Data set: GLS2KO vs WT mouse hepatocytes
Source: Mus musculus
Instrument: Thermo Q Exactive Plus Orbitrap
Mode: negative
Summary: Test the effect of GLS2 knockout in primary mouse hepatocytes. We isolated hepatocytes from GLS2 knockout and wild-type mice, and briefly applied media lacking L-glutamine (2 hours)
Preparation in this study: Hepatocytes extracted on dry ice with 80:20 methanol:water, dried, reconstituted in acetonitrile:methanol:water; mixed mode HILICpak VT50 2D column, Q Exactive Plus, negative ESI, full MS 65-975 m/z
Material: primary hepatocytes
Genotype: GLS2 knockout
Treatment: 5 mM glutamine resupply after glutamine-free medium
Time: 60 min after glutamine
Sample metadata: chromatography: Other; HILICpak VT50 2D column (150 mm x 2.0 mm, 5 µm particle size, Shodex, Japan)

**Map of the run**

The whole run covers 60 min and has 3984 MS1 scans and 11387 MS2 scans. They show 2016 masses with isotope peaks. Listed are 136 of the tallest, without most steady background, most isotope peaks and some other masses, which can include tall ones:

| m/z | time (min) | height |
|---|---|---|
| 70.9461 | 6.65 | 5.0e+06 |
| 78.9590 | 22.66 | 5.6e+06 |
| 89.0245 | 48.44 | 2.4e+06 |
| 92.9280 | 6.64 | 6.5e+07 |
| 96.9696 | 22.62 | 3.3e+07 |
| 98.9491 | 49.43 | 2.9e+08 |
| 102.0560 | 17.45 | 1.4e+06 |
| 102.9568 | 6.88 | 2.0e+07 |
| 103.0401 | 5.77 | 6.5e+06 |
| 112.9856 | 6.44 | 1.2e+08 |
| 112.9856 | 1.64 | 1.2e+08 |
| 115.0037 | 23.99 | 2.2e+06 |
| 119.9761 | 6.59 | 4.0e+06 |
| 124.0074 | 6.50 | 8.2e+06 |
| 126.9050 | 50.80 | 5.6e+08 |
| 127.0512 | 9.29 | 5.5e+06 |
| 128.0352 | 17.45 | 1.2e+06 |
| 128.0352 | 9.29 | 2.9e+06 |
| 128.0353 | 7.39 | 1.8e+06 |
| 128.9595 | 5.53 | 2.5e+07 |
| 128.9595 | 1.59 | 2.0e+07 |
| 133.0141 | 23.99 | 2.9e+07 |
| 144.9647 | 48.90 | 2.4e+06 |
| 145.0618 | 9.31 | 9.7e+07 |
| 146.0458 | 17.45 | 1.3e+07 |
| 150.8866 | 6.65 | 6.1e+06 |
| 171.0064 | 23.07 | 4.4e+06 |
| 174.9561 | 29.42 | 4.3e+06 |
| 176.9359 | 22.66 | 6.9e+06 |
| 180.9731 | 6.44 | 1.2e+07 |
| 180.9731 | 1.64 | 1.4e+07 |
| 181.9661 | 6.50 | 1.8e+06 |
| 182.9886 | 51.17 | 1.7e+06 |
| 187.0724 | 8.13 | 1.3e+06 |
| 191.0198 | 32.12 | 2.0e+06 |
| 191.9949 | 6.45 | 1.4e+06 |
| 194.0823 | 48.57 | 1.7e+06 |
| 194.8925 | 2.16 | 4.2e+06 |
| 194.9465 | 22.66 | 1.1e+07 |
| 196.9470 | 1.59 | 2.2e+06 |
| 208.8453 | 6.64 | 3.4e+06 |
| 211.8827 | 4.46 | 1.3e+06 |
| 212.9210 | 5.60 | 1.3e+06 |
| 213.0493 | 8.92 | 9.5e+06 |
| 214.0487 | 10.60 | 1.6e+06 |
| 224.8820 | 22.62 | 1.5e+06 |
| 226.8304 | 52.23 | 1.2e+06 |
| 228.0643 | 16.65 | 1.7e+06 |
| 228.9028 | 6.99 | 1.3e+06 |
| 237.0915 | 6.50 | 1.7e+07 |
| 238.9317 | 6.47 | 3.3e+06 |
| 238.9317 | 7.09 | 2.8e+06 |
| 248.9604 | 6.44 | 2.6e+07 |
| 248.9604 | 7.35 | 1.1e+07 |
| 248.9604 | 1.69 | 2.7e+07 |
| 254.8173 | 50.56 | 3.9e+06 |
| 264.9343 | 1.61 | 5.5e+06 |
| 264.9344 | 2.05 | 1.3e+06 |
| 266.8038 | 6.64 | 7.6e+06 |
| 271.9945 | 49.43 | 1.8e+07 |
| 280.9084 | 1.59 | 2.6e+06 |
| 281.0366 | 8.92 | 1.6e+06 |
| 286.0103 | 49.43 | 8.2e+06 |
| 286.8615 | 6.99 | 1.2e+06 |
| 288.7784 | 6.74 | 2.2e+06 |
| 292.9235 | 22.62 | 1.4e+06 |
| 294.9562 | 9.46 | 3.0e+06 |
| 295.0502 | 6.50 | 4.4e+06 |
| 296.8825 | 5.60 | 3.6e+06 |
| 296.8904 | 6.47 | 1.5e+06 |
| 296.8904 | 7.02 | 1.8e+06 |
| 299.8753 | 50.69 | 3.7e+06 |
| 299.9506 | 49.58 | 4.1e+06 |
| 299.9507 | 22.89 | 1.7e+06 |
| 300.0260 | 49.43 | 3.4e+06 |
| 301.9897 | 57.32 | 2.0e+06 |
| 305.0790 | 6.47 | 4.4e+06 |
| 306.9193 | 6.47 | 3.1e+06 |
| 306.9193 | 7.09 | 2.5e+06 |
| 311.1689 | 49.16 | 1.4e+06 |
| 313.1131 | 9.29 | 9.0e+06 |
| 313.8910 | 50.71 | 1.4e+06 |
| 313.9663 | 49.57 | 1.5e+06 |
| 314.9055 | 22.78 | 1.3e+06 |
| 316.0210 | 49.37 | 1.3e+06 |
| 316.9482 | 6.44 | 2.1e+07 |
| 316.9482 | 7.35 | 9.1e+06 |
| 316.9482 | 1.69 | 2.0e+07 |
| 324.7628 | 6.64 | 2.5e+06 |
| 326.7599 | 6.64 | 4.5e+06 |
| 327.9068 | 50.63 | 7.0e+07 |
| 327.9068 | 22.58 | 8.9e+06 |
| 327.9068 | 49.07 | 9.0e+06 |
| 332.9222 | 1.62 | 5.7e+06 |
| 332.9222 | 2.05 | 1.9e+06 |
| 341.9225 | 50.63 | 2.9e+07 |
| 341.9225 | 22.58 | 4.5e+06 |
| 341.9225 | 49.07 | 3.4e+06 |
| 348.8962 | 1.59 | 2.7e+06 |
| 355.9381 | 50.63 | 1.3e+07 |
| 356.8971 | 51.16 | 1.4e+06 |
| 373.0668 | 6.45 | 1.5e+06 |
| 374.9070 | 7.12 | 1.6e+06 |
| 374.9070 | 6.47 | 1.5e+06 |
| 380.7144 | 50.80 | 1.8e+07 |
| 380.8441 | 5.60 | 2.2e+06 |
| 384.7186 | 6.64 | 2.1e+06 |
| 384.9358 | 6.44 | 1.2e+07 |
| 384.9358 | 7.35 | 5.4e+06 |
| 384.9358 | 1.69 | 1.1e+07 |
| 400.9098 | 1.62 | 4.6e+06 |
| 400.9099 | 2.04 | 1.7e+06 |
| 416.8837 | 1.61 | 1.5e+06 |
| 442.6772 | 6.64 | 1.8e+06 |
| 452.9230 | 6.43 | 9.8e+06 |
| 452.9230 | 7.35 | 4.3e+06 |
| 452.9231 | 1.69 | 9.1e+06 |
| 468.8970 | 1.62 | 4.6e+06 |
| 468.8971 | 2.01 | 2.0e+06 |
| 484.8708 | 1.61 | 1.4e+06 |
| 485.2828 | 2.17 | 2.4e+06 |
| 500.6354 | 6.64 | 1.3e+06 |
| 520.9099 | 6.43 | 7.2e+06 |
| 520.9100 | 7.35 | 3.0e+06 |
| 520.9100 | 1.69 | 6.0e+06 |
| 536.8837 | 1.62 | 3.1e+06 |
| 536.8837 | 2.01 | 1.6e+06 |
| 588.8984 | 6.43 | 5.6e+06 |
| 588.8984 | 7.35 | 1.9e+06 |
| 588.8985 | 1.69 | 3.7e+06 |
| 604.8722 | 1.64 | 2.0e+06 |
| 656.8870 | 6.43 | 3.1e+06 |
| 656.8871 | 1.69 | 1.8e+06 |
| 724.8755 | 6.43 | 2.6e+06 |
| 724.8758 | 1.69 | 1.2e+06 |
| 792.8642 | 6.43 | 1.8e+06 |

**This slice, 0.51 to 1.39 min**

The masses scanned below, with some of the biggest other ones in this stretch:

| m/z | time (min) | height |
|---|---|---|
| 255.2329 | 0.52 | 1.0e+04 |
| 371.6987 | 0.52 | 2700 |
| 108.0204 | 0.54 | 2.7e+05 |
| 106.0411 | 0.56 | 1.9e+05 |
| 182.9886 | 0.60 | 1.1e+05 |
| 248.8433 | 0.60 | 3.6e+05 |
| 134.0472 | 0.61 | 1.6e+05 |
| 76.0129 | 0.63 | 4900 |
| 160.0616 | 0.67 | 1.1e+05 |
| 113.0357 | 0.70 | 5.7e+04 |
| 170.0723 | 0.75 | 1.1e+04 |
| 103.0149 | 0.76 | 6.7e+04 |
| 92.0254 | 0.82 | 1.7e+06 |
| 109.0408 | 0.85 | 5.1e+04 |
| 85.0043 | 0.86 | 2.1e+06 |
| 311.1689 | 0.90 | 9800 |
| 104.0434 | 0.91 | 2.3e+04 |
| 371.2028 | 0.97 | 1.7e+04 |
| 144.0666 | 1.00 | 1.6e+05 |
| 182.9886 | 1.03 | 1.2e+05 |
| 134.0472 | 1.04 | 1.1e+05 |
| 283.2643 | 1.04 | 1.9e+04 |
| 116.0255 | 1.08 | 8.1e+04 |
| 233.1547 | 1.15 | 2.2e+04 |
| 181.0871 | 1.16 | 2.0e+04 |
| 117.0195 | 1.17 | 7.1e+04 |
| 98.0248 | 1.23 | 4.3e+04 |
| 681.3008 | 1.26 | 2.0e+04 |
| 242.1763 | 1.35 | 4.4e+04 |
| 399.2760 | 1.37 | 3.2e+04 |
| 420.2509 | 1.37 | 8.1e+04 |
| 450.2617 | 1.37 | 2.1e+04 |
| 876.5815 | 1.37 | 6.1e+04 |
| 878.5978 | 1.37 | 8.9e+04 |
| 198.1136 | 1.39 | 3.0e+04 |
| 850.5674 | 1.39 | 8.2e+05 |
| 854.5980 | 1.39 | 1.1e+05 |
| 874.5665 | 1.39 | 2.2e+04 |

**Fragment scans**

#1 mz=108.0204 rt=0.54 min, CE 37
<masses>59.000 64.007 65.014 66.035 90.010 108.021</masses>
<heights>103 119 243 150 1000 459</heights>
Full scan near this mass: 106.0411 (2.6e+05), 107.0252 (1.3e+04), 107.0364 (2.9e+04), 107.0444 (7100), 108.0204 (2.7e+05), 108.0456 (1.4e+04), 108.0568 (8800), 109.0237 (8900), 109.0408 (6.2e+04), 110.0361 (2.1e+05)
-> C4H2N3O-; most likely C4H3N3O as [M-H]-. No structure assigned. Estimated probability 0.98.
Assigned peaks:
  64.007 C3N2-•
  65.014 C3HN2- (loss of HNCO)
  90.010 C4N3- (loss of H2O)
  108.021 C4H2N3O- precursor
Structure candidates for C4H3N3O [M-H]-, most likely first:
  2-[amino(hydroxy)methylidene]propanedinitrile, N#CC(C#N)=C(N)O, p=0.20
  N#CCC(C#N)=NO (in silico), p=0.11
  2-[(hydroxyamino)methylidene]propanedinitrile, N#CC(C#N)=CNO, p=0.07
  other, p=0.62

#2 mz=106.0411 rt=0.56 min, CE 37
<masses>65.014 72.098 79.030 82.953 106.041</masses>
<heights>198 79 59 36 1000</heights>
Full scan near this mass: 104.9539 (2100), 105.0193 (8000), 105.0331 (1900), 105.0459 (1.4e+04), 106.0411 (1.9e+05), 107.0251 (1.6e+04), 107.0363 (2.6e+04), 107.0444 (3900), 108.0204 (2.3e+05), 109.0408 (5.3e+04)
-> Ion formula C5H4N3-; adduct and structure open. Estimated probability 0.99.
Assigned peaks:
  65.014 C3HN2- (loss of C2H3N)
  79.030 C4H3N2- (loss of HCN)
  106.041 C5H4N3- precursor

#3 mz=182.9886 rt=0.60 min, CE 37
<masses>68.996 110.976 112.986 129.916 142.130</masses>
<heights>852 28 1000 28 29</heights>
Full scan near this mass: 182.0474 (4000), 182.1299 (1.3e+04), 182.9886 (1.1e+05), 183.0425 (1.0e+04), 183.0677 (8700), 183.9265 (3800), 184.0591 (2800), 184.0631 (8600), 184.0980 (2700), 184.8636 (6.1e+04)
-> Ion formula C3HF6O2-; adduct and structure open. Estimated probability 0.98.
Assigned peaks:
  68.996 CF3-
  112.986 C2F3O2- (loss of CHF3)

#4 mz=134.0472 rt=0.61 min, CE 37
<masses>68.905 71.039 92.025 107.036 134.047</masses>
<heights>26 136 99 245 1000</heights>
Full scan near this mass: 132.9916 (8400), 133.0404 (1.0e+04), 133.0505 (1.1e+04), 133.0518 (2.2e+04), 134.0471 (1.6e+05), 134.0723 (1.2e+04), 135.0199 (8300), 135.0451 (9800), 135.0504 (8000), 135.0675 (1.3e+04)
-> Ion formula C5H4N5-; adduct and structure open. Estimated probability 1.00.
Assigned peaks:
  92.025 C4H2N3- (loss of CH2N2)
  107.036 C4H3N4- (loss of HCN)
  134.047 C5H4N5- precursor

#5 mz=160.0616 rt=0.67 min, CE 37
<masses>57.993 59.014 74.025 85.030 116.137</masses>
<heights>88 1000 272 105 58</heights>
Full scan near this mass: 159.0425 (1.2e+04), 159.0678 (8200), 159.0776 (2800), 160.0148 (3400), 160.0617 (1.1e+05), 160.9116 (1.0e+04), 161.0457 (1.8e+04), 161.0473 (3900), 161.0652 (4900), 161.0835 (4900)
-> Ion formula C6H10NO4-; adduct and structure open. Estimated probability 1.00.
Assigned peaks:
  57.993 CNO2-
  59.014 C2H3O2-
  74.025 C2H4NO2- (loss of C4H6O2)
  85.030 C4H5O2- (loss of C2H5NO2)

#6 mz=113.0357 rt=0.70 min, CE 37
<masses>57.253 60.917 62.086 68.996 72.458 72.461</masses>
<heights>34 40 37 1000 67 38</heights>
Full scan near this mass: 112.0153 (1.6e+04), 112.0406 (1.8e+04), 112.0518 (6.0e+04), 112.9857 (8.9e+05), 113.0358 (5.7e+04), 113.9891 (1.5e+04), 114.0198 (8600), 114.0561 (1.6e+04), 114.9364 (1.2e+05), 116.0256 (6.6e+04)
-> C4H5N2O2-; most likely C4H6N2O2 as [M-H]-. No structure assigned. Some main peaks are unassigned, so the spectrum may be mixed. The spectrum may be mixed.

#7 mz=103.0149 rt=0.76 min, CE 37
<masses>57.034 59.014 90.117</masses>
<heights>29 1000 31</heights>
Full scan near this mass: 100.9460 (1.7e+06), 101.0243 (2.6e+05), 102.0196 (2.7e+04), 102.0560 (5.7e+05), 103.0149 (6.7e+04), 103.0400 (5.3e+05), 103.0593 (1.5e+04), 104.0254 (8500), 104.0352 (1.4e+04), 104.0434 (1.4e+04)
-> C2H3N2O3-; most likely C2H4N2O3 as [M-H]-. No structure assigned. The spectrum may be mixed.

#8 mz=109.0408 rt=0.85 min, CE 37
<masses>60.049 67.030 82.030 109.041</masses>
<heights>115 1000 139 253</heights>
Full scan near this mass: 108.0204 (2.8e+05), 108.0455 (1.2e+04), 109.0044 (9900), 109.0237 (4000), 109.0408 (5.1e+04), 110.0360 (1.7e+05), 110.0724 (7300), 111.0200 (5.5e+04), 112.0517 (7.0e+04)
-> C5H5N2O-; most likely C5H6N2O as [M-H]-. No structure assigned. Estimated probability 0.98.
Assigned peaks:
  67.030 C3H3N2- (loss of C2H2O)
  82.030 C4H4NO- (loss of HCN)
  109.041 C5H5N2O- precursor
Structure candidates for C5H6N2O [M-H]-, most likely first:
  1-Acetylimidazole, CC(=O)n1ccnc1, p=0.30
  other, p=0.70

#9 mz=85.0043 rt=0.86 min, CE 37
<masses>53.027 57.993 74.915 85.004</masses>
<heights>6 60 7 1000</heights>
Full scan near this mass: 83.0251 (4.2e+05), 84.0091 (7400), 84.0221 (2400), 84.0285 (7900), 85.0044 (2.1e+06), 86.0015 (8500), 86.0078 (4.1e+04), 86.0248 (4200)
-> C2HN2O2-; most likely C2H2N2O2 as [M-H]-. No structure assigned. Estimated probability 0.94.
Assigned peaks:
  57.993 CNO2- (loss of HCN)
  85.004 C2HN2O2- precursor
Structure candidates for C2H2N2O2 [M-H]-, most likely first:
  1-cyano-N-hydroxyformamide, N#CC(=O)NO, p=0.28
  other, p=0.72

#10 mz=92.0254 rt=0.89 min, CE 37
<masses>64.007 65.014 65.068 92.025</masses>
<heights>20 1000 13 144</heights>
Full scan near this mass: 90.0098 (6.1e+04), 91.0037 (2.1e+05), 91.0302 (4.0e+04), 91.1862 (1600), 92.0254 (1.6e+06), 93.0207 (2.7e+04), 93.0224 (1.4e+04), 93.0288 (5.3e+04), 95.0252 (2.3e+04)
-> C4H2N3-; most likely C4H3N3 as [M-H]-. No structure assigned. Estimated probability 0.94.
Assigned peaks:
  65.014 C3HN2- (loss of HCN)
  92.025 C4H2N3- precursor

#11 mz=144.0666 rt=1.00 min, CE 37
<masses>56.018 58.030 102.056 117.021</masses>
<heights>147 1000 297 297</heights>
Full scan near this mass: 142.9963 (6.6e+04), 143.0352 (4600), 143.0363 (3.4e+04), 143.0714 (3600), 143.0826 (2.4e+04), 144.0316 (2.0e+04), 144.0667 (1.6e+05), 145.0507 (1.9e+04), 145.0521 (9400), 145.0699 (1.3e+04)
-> C6H10NO3-; most likely C6H11NO3 as [M-H]-. No structure assigned. Estimated probability 0.99. Likely class: Carboxylic acids and derivatives.
Assigned peaks:
  58.030 C2H4NO- (loss of C4H6O2)
  102.056 C4H8NO2- (loss of C2H2O)
Structure candidates for C6H11NO3 [M-H]-, most likely first:
  4-acetamidobutanoate, CC(=O)NCCCC(=O)O, p=0.31
  3-acetamidobutanoic acid, CC(=O)NC(C)CC(=O)O, p=0.12
  2-acetamidobutanoic acid, CCC(NC(C)=O)C(=O)O, p=0.06
  other, p=0.51

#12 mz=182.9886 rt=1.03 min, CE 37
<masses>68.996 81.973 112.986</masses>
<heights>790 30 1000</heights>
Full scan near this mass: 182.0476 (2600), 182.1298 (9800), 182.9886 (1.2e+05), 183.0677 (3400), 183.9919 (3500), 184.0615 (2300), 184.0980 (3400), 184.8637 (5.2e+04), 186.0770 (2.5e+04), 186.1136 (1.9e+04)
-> Ion formula C3HF6O2-; adduct and structure open. Estimated probability 0.94.
Assigned peaks:
  68.996 CF3-
  112.986 C2F3O2- (loss of CHF3)

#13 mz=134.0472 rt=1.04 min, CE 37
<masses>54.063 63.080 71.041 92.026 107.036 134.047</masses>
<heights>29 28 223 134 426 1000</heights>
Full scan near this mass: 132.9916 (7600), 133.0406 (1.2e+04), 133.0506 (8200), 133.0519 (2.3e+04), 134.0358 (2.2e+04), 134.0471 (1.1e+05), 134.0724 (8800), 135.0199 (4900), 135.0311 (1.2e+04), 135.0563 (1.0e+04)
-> Ion formula C5H4N5-; adduct and structure open. Estimated probability 1.00.
Assigned peaks:
  92.026 C4H2N3- (loss of CH2N2)
  107.036 C4H3N4- (loss of HCN)
  134.047 C5H4N5- precursor

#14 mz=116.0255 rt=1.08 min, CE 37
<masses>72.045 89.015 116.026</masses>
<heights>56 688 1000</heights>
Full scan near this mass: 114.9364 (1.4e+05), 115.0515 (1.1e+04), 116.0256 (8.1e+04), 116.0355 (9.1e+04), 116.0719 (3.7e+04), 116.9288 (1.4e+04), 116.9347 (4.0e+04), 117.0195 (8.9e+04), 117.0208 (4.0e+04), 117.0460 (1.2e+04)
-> C6H2N3-; most likely C6H3N3 as [M-H]-. No structure assigned. Estimated probability 0.99.

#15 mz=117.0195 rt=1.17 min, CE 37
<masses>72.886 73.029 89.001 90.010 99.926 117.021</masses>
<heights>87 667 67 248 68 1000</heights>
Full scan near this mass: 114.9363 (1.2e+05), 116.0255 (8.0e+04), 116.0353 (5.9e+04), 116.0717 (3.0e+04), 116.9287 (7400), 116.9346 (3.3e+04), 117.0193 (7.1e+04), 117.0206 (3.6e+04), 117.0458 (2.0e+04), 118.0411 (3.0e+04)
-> C4H5O4-; most likely C4H6O4 as [M-H]-. No structure assigned. Estimated probability 0.95.
Assigned peaks:
  73.029 C3H5O2- (loss of CO2)
  117.021 C4H5O4- precursor
Structure candidates for C4H6O4 [M-H]-, most likely first:
  Methylmalonic acid, CC(C(=O)O)C(=O)O, p=0.39
  Succinic acid, O=C(O)CCC(=O)O, p=0.12
  2-hydroxy-3-oxobutanoic acid, CC(=O)C(O)C(=O)O, p=0.04
  CC(O)C(=O)C(=O)O, p=0.03
  other, p=0.42

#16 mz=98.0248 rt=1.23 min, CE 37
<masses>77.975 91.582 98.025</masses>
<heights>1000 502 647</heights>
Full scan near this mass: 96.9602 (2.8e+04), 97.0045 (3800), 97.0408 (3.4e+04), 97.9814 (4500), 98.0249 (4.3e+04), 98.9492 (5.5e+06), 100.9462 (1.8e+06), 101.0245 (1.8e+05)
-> Best ion formula, uncertain: C4H4NO2-. This ion alone may not settle the call. Some main peaks are unassigned, so the spectrum may be mixed.

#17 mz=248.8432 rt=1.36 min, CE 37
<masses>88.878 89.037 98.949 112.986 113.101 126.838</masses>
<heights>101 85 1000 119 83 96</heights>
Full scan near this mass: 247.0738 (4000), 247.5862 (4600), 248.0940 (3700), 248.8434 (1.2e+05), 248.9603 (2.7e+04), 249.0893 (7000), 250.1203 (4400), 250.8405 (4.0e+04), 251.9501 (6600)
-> Likely inorganic or metal-containing ion. Estimated probability 0.65.

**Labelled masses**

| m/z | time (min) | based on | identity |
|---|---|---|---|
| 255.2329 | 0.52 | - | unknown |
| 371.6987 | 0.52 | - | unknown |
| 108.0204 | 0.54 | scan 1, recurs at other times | probably C4H3N3O [M-H]- (perhaps background, or a peak's tail) |
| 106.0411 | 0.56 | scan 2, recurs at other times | C5H4N3- (perhaps background, or a peak's tail) |
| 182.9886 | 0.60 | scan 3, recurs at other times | C3HF6O2- (perhaps background, or a peak's tail) |
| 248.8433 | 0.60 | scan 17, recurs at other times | probably an inorganic or metal-containing ion (perhaps background, or a peak's tail) |
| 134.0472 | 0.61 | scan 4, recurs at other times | C5H4N5- (perhaps background, or a peak's tail) |
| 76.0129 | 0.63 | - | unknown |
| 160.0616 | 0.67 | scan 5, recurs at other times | C6H10NO4- (perhaps background, or a peak's tail) |
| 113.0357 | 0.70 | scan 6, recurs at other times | probably C4H6N2O2 [M-H]- (the spectrum may be mixed) (perhaps background, or a peak's tail) |
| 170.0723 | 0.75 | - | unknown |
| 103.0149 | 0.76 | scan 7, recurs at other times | probably C2H4N2O3 [M-H]- (the spectrum may be mixed) (perhaps background, or a peak's tail) |
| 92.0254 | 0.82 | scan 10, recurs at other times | probably C4H3N3 [M-H]- (perhaps background, or a peak's tail) |
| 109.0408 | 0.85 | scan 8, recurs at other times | probably C5H6N2O [M-H]- (perhaps background, or a peak's tail) |
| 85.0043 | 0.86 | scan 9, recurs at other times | probably C2H2N2O2 [M-H]- (perhaps background, or a peak's tail) |
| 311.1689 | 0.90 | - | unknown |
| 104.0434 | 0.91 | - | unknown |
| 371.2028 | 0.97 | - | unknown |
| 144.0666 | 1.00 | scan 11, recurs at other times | probably C6H11NO3 [M-H]- (perhaps background, or a peak's tail) |
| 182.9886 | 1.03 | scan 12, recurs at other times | C3HF6O2- (perhaps background, or a peak's tail) |
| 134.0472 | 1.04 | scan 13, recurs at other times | C5H4N5- (perhaps background, or a peak's tail) |
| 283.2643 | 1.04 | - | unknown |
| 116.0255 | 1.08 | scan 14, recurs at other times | probably C6H3N3 [M-H]- (perhaps background, or a peak's tail) |
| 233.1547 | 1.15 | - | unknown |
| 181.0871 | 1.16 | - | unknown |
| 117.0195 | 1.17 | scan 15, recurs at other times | probably C4H6O4 [M-H]- (perhaps background, or a peak's tail) |
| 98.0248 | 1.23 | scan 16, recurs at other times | tentatively C4H4NO2- (the spectrum may be mixed) (perhaps background, or a peak's tail) |
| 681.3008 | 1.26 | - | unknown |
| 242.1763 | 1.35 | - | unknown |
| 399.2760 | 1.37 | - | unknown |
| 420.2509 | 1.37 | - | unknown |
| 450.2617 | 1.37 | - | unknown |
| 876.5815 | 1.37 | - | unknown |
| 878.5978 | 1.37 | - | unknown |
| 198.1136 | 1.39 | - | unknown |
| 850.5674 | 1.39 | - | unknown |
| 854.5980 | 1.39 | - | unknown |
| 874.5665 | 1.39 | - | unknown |